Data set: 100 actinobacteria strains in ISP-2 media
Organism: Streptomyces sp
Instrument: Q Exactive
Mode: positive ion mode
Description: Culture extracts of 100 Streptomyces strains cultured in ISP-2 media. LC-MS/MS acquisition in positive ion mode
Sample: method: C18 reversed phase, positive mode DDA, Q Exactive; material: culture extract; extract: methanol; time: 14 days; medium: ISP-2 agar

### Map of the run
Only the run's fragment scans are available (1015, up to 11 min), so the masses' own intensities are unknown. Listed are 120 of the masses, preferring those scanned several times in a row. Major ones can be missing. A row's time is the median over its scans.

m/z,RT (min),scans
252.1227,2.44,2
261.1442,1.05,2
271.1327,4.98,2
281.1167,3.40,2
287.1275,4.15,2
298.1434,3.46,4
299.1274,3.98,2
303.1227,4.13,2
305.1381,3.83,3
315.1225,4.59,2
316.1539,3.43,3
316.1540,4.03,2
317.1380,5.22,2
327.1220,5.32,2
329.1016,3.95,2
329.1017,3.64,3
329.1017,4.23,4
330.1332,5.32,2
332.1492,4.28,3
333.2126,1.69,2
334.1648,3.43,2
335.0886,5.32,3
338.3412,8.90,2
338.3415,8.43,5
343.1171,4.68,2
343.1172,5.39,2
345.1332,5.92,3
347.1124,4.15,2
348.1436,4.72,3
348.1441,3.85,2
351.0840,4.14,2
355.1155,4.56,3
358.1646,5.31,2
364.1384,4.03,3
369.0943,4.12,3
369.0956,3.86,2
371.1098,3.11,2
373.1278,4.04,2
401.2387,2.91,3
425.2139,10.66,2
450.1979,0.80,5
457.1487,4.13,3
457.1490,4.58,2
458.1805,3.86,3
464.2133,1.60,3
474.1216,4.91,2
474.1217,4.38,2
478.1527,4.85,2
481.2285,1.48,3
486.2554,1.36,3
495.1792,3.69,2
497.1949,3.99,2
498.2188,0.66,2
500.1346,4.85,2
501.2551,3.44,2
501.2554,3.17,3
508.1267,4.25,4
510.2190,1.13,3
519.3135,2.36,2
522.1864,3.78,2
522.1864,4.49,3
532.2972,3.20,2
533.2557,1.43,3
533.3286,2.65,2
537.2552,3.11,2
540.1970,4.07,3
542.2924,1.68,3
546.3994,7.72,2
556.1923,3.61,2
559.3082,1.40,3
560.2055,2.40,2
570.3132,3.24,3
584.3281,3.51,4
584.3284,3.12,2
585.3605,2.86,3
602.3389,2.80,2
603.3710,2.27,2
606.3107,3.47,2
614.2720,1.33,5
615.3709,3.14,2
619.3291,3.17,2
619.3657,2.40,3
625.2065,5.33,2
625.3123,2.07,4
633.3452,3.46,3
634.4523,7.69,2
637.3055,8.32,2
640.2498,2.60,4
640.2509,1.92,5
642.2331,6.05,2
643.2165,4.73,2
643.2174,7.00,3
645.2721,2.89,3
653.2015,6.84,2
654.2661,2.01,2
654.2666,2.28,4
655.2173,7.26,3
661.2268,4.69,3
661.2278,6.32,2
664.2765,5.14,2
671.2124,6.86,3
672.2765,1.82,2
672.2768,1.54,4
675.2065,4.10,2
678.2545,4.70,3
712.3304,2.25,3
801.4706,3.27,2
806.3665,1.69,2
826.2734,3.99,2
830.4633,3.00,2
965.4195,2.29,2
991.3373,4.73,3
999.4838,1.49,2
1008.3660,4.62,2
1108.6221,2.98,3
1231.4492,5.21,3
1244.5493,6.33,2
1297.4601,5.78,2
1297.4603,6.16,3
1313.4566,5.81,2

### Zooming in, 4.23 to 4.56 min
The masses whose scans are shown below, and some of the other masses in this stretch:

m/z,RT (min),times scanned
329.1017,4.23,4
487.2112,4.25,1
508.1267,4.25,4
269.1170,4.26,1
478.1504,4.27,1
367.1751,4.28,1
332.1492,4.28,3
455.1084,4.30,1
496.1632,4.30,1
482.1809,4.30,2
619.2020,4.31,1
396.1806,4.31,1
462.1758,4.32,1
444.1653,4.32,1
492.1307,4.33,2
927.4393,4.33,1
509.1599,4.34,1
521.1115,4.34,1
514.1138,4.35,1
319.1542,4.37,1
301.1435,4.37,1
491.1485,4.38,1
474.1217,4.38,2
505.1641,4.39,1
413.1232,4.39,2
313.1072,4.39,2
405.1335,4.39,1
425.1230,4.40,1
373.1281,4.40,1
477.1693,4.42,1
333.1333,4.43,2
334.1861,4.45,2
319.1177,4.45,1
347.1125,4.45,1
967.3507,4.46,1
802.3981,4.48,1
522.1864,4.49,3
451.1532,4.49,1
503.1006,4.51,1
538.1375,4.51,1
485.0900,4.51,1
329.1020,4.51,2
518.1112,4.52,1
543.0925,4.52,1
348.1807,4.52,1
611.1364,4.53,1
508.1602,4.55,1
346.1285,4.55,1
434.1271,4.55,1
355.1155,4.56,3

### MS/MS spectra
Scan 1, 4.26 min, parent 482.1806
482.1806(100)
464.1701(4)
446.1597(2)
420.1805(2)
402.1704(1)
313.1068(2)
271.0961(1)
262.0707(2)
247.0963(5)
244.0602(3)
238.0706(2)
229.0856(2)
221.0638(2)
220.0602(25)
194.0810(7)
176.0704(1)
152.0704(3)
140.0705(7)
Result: Tentative composition C26H28NO8+. This scan alone may not settle the call.
Annotated peaks:
  140.0705 C7H10NO2+
  152.0704 C8H10NO2+
  176.0704 C10H10NO2+
  194.0810 C10H12NO3+
  220.0602 C11H10NO4+
  229.0856 C14H13O3+
  238.0706 C11H12NO5+
  244.0602 C13H10NO4+
  247.0963 C14H15O4+
  262.0707 C13H12NO5+
  271.0961 C16H15O4+
  313.1068 C18H17O5+
  420.1805 C25H26NO5+ (CH2O3 lost)
  446.1597 C26H24NO6+ (2 H2O lost)
  464.1701 C26H26NO7+ (H2O lost)
  482.1806 C26H28NO8+ (precursor)

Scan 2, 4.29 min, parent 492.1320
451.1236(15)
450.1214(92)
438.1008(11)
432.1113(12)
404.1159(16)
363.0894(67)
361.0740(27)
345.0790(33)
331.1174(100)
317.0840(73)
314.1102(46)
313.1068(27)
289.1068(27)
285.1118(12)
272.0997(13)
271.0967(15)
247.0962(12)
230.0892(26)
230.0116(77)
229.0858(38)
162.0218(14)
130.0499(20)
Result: Tentative composition C23H26NO9S+. This ion alone may not settle the call.
Annotated peaks:
  130.0499 C5H8NO3+
  162.0218 C5H8NO3S+
  229.0858 C14H13O3+
  230.0116 C8H8NO5S+
  247.0962 C14H15O4+
  271.0967 C16H15O4+
  285.1118 C17H17O4+
  289.1068 C16H17O5+
  313.1068 C18H17O5+
  317.0840 C17H17O4S+
  331.1174 C18H19O6+
  345.0790 C18H17O5S+
  361.0740 C18H17O6S+
  363.0894 C18H19O6S+
  404.1159 C20H22NO6S+ (C3H4O3 lost)
  432.1113 C21H22NO7S+ (C2H4O2 lost)
  438.1008 C23H20NO6S+ (3 H2O lost)
  450.1214 C21H24NO8S+ (C2H2O lost)

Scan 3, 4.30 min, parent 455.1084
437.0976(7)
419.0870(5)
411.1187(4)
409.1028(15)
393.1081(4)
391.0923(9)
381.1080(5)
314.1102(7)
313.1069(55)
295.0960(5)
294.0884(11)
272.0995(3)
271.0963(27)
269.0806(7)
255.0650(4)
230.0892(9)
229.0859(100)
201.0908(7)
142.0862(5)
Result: Mass differences fit CH2O2 to 409.1028. Formula candidates: C22H19N2O9+ 0.82. Top candidate: [M+H]+ of C22H18N2O9. If C22H19N2O9+: fragments: 437.0976 C22H17N2O8+, 419.0870 C22H15N2O7+, 409.1028 C21H17N2O7+, 391.0923 C21H15N2O6+, 381.1080 C20H17N2O6+, 313.1069 C18H17O5+, 295.0960 C18H15O4+, 271.0963 C16H15O4+, 269.0806 C16H13O4+, 255.0650 C15H11O4+, 229.0859 C14H13O3+, 201.0908 C13H13O2+. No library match.

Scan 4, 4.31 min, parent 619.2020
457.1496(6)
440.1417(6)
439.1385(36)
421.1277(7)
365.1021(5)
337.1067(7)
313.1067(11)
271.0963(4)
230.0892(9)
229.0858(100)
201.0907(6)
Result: Tentative composition C30H35O14+.
Annotated peaks:
  201.0907 C13H13O2+
  229.0858 C14H13O3+
  271.0963 C16H15O4+
  313.1067 C18H17O5+
  337.1067 C20H17O5+
  365.1021 C21H17O6+
  421.1277 C24H21O7+
  439.1385 C24H23O8+
  457.1496 C24H25O9+

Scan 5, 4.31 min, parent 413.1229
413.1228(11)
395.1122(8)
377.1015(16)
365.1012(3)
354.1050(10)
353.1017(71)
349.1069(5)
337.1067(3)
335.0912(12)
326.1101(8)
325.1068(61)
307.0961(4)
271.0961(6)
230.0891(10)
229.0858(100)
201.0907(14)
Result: Ion C22H21O8+, likely [M+H]+ of C22H20O8; structure open.
Annotated peaks:
  201.0907 C13H13O2+
  229.0858 C14H13O3+
  271.0961 C16H15O4+
  307.0961 C19H15O4+
  325.1068 C19H17O5+ (C3H4O3 lost)
  335.0912 C20H15O5+ (C2H6O3 lost)
  349.1069 C21H17O5+ (CH2O2 + H2O lost)
  353.1017 C20H17O6+ (C2H4O2 lost)
  377.1015 C22H17O6+ (2 H2O lost)
  395.1122 C22H19O7+ (H2O lost)
  413.1228 C22H21O8+ (precursor)

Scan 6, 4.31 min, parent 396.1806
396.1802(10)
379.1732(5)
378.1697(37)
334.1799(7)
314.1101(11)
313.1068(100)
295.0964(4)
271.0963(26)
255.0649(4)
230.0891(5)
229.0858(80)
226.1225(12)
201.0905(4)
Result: Tentative composition C23H26NO5+.
Annotated peaks:
  226.1225 C15H16NO+
  229.0858 C14H13O3+
  271.0963 C16H15O4+
  313.1068 C18H17O5+ (C5H9N lost)
  334.1799 C22H24NO2+ (CH2O3 lost)
  378.1697 C23H24NO4+ (H2O lost)
  396.1802 C23H26NO5+ (precursor)

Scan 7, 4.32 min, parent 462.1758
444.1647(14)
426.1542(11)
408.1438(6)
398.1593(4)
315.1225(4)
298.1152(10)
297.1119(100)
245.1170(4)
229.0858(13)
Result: Tentative composition C23H28NO9+.
Annotated peaks:
  229.0858 C14H13O3+
  245.1170 C15H17O3+
  297.1119 C18H17O4+
  315.1225 C18H19O5+
  398.1593 C22H24NO6+ (CH2O2 + H2O lost)
  408.1438 C23H22NO6+ (3 H2O lost)
  426.1542 C23H24NO7+ (2 H2O lost)
  444.1647 C23H26NO8+ (H2O lost)

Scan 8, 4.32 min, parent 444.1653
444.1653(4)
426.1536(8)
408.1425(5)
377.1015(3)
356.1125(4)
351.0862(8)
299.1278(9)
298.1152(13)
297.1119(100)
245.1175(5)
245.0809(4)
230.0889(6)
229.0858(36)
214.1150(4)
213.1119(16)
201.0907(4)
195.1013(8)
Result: Tentative composition C23H26NO8+.
Annotated peaks:
  195.1013 C11H15O3+
  213.1119 C11H17O4+
  229.0858 C14H13O3+
  245.1175 C15H17O3+
  297.1119 C18H17O4+
  299.1278 C18H19O4+
  351.0862 C20H15O6+
  408.1425 C23H22NO6+ (2 H2O lost)
  426.1536 C23H24NO7+ (H2O lost)
  444.1653 C23H26NO8+ (precursor)

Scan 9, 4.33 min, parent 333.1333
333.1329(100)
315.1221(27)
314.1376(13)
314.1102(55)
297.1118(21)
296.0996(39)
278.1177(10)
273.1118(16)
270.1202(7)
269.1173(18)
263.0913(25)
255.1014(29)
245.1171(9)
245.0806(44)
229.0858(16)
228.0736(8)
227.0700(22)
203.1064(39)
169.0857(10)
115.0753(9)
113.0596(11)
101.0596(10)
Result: Tentative composition C18H21O6+.
Annotated peaks:
  101.0596 C5H9O2+
  113.0596 C6H9O2+
  115.0753 C6H11O2+
  169.0857 C9H13O3+
  203.1064 C13H15O2+
  227.0700 C14H11O3+
  229.0858 C14H13O3+
  245.0806 C14H13O4+ (C4H8O2 lost)
  245.1171 C15H17O3+ (C3H4O3 lost)
  255.1014 C16H15O3+ (C2H6O3 lost)
  263.0913 C14H15O5+ (C4H6O lost)
  269.1173 C17H17O3+ (CH2O2 + H2O lost)
  273.1118 C16H17O4+ (C2H4O2 lost)
  297.1118 C18H17O4+ (2 H2O lost)
  315.1221 C18H19O5+ (H2O lost)
  333.1329 C18H21O6+ (precursor)

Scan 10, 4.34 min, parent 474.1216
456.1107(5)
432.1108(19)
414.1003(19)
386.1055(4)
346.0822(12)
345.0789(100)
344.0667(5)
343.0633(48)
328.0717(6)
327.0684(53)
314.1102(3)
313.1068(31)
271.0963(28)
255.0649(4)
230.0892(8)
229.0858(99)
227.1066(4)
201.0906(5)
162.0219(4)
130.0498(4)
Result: Ion C23H24NO8S+, likely [M+H]+ of C23H23NO8S; structure open.
Annotated peaks:
  130.0498 C5H8NO3+
  201.0906 C13H13O2+
  229.0858 C14H13O3+
  255.0649 C15H11O4+
  271.0963 C16H15O4+
  313.1068 C18H17O5+
  327.0684 C18H15O4S+
  343.0633 C18H15O5S+
  345.0789 C18H17O5S+
  386.1055 C20H20NO5S+ (C3H4O3 lost)
  414.1003 C21H20NO6S+ (C2H4O2 lost)
  432.1108 C21H22NO7S+ (C2H2O lost)
  456.1107 C23H22NO7S+ (H2O lost)

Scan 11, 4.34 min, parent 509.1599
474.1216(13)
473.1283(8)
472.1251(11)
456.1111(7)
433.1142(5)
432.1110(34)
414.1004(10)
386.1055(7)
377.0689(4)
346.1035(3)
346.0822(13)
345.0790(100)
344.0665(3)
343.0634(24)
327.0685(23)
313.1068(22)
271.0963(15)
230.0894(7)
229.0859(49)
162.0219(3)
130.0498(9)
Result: Mass differences fit H2O + NH3 to 474.1216. By mass alone: 130.0498 C5H8NO3+. No formula scored well. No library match.

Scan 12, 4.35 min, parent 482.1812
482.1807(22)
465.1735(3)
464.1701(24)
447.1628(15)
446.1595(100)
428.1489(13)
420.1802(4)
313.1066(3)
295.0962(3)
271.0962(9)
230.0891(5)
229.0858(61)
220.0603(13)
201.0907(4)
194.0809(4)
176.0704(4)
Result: Tentative composition C26H28NO8+.
Annotated peaks:
  194.0809 C10H12NO3+
  201.0907 C13H13O2+
  220.0603 C11H10NO4+
  229.0858 C14H13O3+
  271.0962 C16H15O4+
  420.1802 C25H26NO5+ (CH2O3 lost)
  428.1489 C26H22NO5+ (3 H2O lost)
  446.1595 C26H24NO6+ (2 H2O lost)
  464.1701 C26H26NO7+ (H2O lost)
  482.1807 C26H28NO8+ (precursor)

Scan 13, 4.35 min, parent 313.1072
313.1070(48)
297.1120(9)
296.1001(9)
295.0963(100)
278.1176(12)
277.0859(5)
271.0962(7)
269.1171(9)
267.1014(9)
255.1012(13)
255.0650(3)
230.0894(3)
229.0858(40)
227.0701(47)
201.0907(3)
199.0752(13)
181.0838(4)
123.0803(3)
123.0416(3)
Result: Ion C18H17O5+, likely [M+H]+ of C18H16O5; structure open.
Annotated peaks:
  199.0752 C13H11O2+
  227.0701 C14H11O3+ (C4H6O2 lost)
  229.0858 C14H13O3+ (C4H4O2 lost)
  255.1012 C16H15O3+ (C2H2O2 lost)
  267.1014 C17H15O3+ (CH2O2 lost)
  269.1171 C17H17O3+ (CO2 lost)
  271.0962 C16H15O4+ (C2H2O lost)
  277.0859 C18H13O3+ (2 H2O lost)
  295.0963 C18H15O4+ (H2O lost)
  313.1070 C18H17O5+ (precursor)

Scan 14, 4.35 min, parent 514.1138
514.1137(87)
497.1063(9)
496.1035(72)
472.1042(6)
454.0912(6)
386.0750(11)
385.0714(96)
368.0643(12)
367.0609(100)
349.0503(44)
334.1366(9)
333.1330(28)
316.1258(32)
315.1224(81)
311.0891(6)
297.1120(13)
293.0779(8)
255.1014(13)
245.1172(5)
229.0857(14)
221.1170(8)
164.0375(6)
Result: Mass differences fit H2O to 496.1035, C5H7NO3 to 385.0714. Formula candidates: C23H25NNaO9S+ 0.82. Top candidate: [M+Na]+ of C23H25NO9S. If C23H25NNaO9S+: fragments: 496.1035 C23H23NNaO8S+, 454.0912 C21H21NNaO7S+, 385.0714 C18H18NaO6S+, 367.0609 C18H16NaO5S+, 349.0503 C18H14NaO4S+, 333.1330 C18H21O6+, 315.1224 C18H19O5+, 293.0779 C16H14NaO4+, 221.1170 C13H17O3+, 164.0375 C5H10NO3S+. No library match.

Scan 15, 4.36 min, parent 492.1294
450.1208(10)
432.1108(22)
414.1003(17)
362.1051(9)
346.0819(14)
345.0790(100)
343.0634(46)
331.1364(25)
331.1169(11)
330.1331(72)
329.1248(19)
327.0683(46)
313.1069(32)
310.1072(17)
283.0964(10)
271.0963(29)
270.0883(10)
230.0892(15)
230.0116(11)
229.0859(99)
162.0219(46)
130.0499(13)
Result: By mass alone: 130.0499 C5H8NO3+. Formula candidates: C21H27NNaO9S+ 0.16. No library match.

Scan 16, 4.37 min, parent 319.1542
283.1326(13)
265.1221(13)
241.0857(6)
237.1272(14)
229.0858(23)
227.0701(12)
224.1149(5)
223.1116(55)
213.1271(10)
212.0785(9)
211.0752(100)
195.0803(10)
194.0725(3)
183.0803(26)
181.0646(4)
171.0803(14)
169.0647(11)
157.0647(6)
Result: Ion C18H23O5+, likely [M+H]+ of C18H22O5; structure open.
Annotated peaks:
  157.0647 C11H9O+
  169.0647 C12H9O+
  171.0803 C12H11O+
  183.0803 C13H11O+
  213.1271 C15H17O+
  223.1116 C16H15O+
  229.0858 C14H13O3+ (C4H10O2 lost)
  237.1272 C17H17O+
  241.0857 C15H13O3+
  265.1221 C18H17O2+ (3 H2O lost)
  283.1326 C18H19O3+ (2 H2O lost)

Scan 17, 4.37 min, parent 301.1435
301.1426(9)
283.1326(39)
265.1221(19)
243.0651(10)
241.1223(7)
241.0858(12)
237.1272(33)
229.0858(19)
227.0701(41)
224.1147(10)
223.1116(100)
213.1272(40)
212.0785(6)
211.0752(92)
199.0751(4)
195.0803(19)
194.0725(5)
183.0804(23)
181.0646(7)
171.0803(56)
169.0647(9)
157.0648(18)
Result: Comes out with scan 16, and together they fit one molecule, C18H22O5, as [M+H]+ there and [M+H-H2O]+ here. So this ion is probably C18H21O4+.
Annotated peaks:
  157.0648 C11H9O+
  169.0647 C12H9O+
  171.0803 C12H11O+
  181.0646 C13H9O+
  183.0804 C13H11O+
  195.0803 C14H11O+
  199.0751 C13H11O2+
  211.0752 C14H11O2+ (C4H10O2 lost)
  213.1272 C15H17O+ (C3H4O3 lost)
  223.1116 C16H15O+ (C2H6O3 lost)
  227.0701 C14H11O3+ (C4H10O lost)
  229.0858 C14H13O3+ (C4H8O lost)
  237.1272 C17H17O+ (CH2O2 + H2O lost)
  241.0858 C15H13O3+ (C3H8O lost)
  241.1223 C16H17O2+ (C2H4O2 lost)
  243.0651 C14H11O4+ (C4H10 lost)
  265.1221 C18H17O2+ (2 H2O lost)
  283.1326 C18H19O3+ (H2O lost)
  301.1426 C18H21O4+ (precursor)

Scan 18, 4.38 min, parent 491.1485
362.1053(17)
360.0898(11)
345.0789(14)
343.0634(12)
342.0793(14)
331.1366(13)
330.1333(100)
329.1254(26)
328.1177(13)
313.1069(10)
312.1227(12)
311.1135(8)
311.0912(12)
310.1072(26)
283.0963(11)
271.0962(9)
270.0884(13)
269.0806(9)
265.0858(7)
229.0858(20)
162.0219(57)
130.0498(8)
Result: Comes out with scan 10, and together they fit one molecule, C23H23NO8S, as [M+H]+ there and [M+NH4]+ here. Going by this scan only: Mass differences fit C5H7NO3 to 362.1053. By mass alone: 130.0498 C5H8NO3+. Formula candidates: C23H27N2O8S+ 0.10. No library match.

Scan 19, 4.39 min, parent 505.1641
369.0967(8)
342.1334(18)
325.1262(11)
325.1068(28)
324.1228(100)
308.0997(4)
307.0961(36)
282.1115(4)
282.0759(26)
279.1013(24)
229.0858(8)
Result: Formula candidates: C24H29N2O8S+ 0.12. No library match.

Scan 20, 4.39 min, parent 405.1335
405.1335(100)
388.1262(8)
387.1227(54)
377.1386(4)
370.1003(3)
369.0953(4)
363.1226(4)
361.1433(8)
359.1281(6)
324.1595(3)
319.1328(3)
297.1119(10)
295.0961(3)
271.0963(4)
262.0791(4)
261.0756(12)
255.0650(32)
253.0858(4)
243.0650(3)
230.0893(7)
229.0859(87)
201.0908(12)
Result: Ion C24H21O6+, likely [M+H]+ of C24H20O6; structure open.
Annotated peaks:
  201.0908 C13H13O2+
  229.0859 C14H13O3+
  253.0858 C16H13O3+
  255.0650 C15H11O4+
  261.0756 C14H13O5+
  271.0963 C16H15O4+
  297.1119 C18H17O4+
  359.1281 C23H19O4+ (CH2O2 lost)
  361.1433 C23H21O4+ (CO2 lost)
  363.1226 C22H19O5+ (C2H2O lost)
  377.1386 C23H21O5+ (CO lost)
  387.1227 C24H19O5+ (H2O lost)
  405.1335 C24H21O6+ (precursor)

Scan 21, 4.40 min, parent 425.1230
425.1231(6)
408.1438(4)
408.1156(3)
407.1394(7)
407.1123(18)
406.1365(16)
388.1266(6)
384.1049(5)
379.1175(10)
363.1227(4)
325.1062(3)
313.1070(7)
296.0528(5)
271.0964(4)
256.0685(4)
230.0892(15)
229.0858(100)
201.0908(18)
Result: Ion formula C23H21O8+; adduct and structure open.
Annotated peaks:
  201.0908 C13H13O2+
  229.0858 C14H13O3+
  313.1070 C18H17O5+
  379.1175 C22H19O6+ (CH2O2 lost)
  407.1123 C23H19O7+ (H2O lost)
  425.1231 C23H21O8+ (precursor)
Ranked candidates for C23H20O8 [M+H]+:
  CC1(C)Oc2cc3oc(=O)ccc3cc2CC1OC(=O)C=Cc1cc(O)c(O)c(O)c1, p=11%
  none of these, p=89%

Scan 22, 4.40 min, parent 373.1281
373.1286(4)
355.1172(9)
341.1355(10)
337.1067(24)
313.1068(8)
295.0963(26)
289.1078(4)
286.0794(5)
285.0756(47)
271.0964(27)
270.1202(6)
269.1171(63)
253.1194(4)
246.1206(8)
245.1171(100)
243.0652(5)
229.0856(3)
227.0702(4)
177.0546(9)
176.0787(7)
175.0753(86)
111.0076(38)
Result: Tentative composition C20H21O7+.
Annotated peaks:
  111.0076 C5H3O3+
  175.0753 C11H11O2+
  177.0546 C10H9O3+
  243.0652 C14H11O4+
  245.1171 C15H17O3+
  269.1171 C17H17O3+
  271.0964 C16H15O4+
  285.0756 C16H13O5+ (C4H8O2 lost)
  295.0963 C18H15O4+ (C2H6O3 lost)
  313.1068 C18H17O5+ (C2H4O2 lost)
  337.1067 C20H17O5+ (2 H2O lost)
  355.1172 C20H19O6+ (H2O lost)
  373.1286 C20H21O7+ (precursor)

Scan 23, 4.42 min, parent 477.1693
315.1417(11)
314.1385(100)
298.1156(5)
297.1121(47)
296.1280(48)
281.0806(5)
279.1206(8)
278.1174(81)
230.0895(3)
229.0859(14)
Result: Formula candidates: C23H29N2O7S+ 0.13. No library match.

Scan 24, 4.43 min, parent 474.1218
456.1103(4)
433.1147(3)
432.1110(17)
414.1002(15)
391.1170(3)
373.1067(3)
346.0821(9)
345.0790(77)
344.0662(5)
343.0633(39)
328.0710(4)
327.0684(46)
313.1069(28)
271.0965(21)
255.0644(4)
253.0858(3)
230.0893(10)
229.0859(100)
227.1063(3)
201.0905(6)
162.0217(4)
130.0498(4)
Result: Ion C23H24NO8S+, likely [M+H]+ of C23H23NO8S; structure open.
Annotated peaks:
  201.0905 C13H13O2+
  229.0859 C14H13O3+
  255.0644 C15H11O4+
  271.0965 C16H15O4+
  313.1069 C18H17O5+
  327.0684 C18H15O4S+
  343.0633 C18H15O5S+
  345.0790 C18H17O5S+
  414.1002 C21H20NO6S+ (C2H4O2 lost)
  432.1110 C21H22NO7S+ (C2H2O lost)

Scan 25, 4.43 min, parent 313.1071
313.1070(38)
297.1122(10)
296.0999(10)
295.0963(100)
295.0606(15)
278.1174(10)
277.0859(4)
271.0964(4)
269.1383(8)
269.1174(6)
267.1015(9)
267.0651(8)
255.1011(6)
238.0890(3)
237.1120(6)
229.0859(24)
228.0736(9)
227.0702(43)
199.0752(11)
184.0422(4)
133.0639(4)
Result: Ion formula C18H17O5+; adduct and structure open.
Annotated peaks:
  133.0639 C9H9O+
  199.0752 C13H11O2+
  227.0702 C14H11O3+ (C4H6O2 lost)
  229.0859 C14H13O3+ (C4H4O2 lost)
  255.1011 C16H15O3+ (C2H2O2 lost)
  267.0651 C16H11O4+ (C2H6O lost)
  267.1015 C17H15O3+ (CH2O2 lost)
  269.1174 C17H17O3+ (CO2 lost)
  295.0963 C18H15O4+ (H2O lost)
  313.1070 C18H17O5+ (precursor)

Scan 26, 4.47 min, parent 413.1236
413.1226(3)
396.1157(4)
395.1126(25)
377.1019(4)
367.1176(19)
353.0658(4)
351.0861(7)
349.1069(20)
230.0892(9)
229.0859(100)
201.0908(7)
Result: Tentative composition C22H21O8+.
Annotated peaks:
  201.0908 C13H13O2+
  229.0859 C14H13O3+
  349.1069 C21H17O5+ (CH2O2 + H2O lost)
  351.0861 C20H15O6+ (C2H6O2 lost)
  353.0658 C19H13O7+ (C3H8O lost)
  367.1176 C21H19O6+ (CH2O2 lost)
  377.1019 C22H17O6+ (2 H2O lost)
  395.1126 C22H19O7+ (H2O lost)
  413.1226 C22H21O8+ (precursor)

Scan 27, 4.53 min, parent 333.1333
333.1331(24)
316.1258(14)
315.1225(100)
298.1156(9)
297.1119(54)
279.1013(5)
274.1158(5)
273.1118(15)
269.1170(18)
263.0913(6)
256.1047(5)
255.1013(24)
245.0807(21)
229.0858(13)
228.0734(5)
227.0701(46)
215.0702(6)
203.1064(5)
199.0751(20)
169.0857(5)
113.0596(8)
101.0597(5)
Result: Tentative composition C18H21O6+.
Annotated peaks:
  101.0597 C5H9O2+
  113.0596 C6H9O2+
  169.0857 C9H13O3+
  199.0751 C13H11O2+
  203.1064 C13H15O2+
  215.0702 C13H11O3+
  227.0701 C14H11O3+
  229.0858 C14H13O3+
  245.0807 C14H13O4+ (C4H8O2 lost)
  255.1013 C16H15O3+ (C2H6O3 lost)
  263.0913 C14H15O5+ (C4H6O lost)
  269.1170 C17H17O3+ (CH2O2 + H2O lost)
  273.1118 C16H17O4+ (C2H4O2 lost)
  279.1013 C18H15O3+ (3 H2O lost)
  297.1119 C18H17O4+ (2 H2O lost)
  315.1225 C18H19O5+ (H2O lost)
  333.1331 C18H21O6+ (precursor)

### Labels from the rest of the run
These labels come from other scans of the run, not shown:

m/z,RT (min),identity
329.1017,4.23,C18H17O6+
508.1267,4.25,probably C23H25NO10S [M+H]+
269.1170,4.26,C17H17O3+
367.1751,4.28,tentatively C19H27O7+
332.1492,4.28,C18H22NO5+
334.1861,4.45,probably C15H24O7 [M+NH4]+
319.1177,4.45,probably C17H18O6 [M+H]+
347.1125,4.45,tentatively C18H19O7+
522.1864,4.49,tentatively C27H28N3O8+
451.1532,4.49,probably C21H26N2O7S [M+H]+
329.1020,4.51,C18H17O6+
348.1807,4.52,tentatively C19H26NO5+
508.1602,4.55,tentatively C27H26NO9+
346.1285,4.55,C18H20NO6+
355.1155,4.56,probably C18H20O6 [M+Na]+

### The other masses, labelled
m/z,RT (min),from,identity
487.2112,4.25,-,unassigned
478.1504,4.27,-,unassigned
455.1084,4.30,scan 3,unassigned
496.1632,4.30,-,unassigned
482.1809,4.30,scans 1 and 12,tentatively C26H28NO8+
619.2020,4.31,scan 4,tentatively C30H35O14+
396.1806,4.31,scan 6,tentatively C23H26NO5+
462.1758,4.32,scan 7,tentatively C23H28NO9+
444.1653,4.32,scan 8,tentatively C23H26NO8+
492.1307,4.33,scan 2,tentatively C23H26NO9S+
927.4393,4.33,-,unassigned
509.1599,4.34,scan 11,unassigned
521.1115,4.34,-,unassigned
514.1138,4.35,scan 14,unassigned
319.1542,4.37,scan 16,probably C18H22O5 [M+H]+
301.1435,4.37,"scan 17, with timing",probably [M+H-H2O]+ of the molecule that gives 319.1542 (C18H22O5)
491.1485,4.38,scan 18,unassigned
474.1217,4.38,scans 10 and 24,probably C23H23NO8S [M+H]+
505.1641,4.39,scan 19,unassigned
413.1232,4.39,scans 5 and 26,probably C22H20O8 [M+H]+
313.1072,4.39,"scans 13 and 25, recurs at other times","probably C18H16O5 [M+H]+ (perhaps background, or a peak's tail)"
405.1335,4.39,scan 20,probably C24H20O6 [M+H]+
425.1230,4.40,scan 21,C23H21O8+
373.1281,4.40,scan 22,tentatively C20H21O7+
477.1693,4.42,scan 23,unassigned
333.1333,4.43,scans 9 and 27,tentatively C18H21O6+
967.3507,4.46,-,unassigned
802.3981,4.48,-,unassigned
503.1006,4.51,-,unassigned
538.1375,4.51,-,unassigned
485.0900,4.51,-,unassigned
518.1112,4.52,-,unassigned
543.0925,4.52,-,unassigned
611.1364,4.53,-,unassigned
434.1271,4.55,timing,probably [M+H-NH3]+ of the molecule that gives 451.1532 (C21H26N2O7S)

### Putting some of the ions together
- At 4.37 min, 2 masses probably come from one molecule, C18H22O5: 319.1542 [M+H]+ and 301.1435 [M+H-H2O]+.
- At 4.49 min, 2 masses probably come from one molecule, C21H26N2O7S: 451.1532 [M+H]+ and 434.1271 [M+H-NH3]+.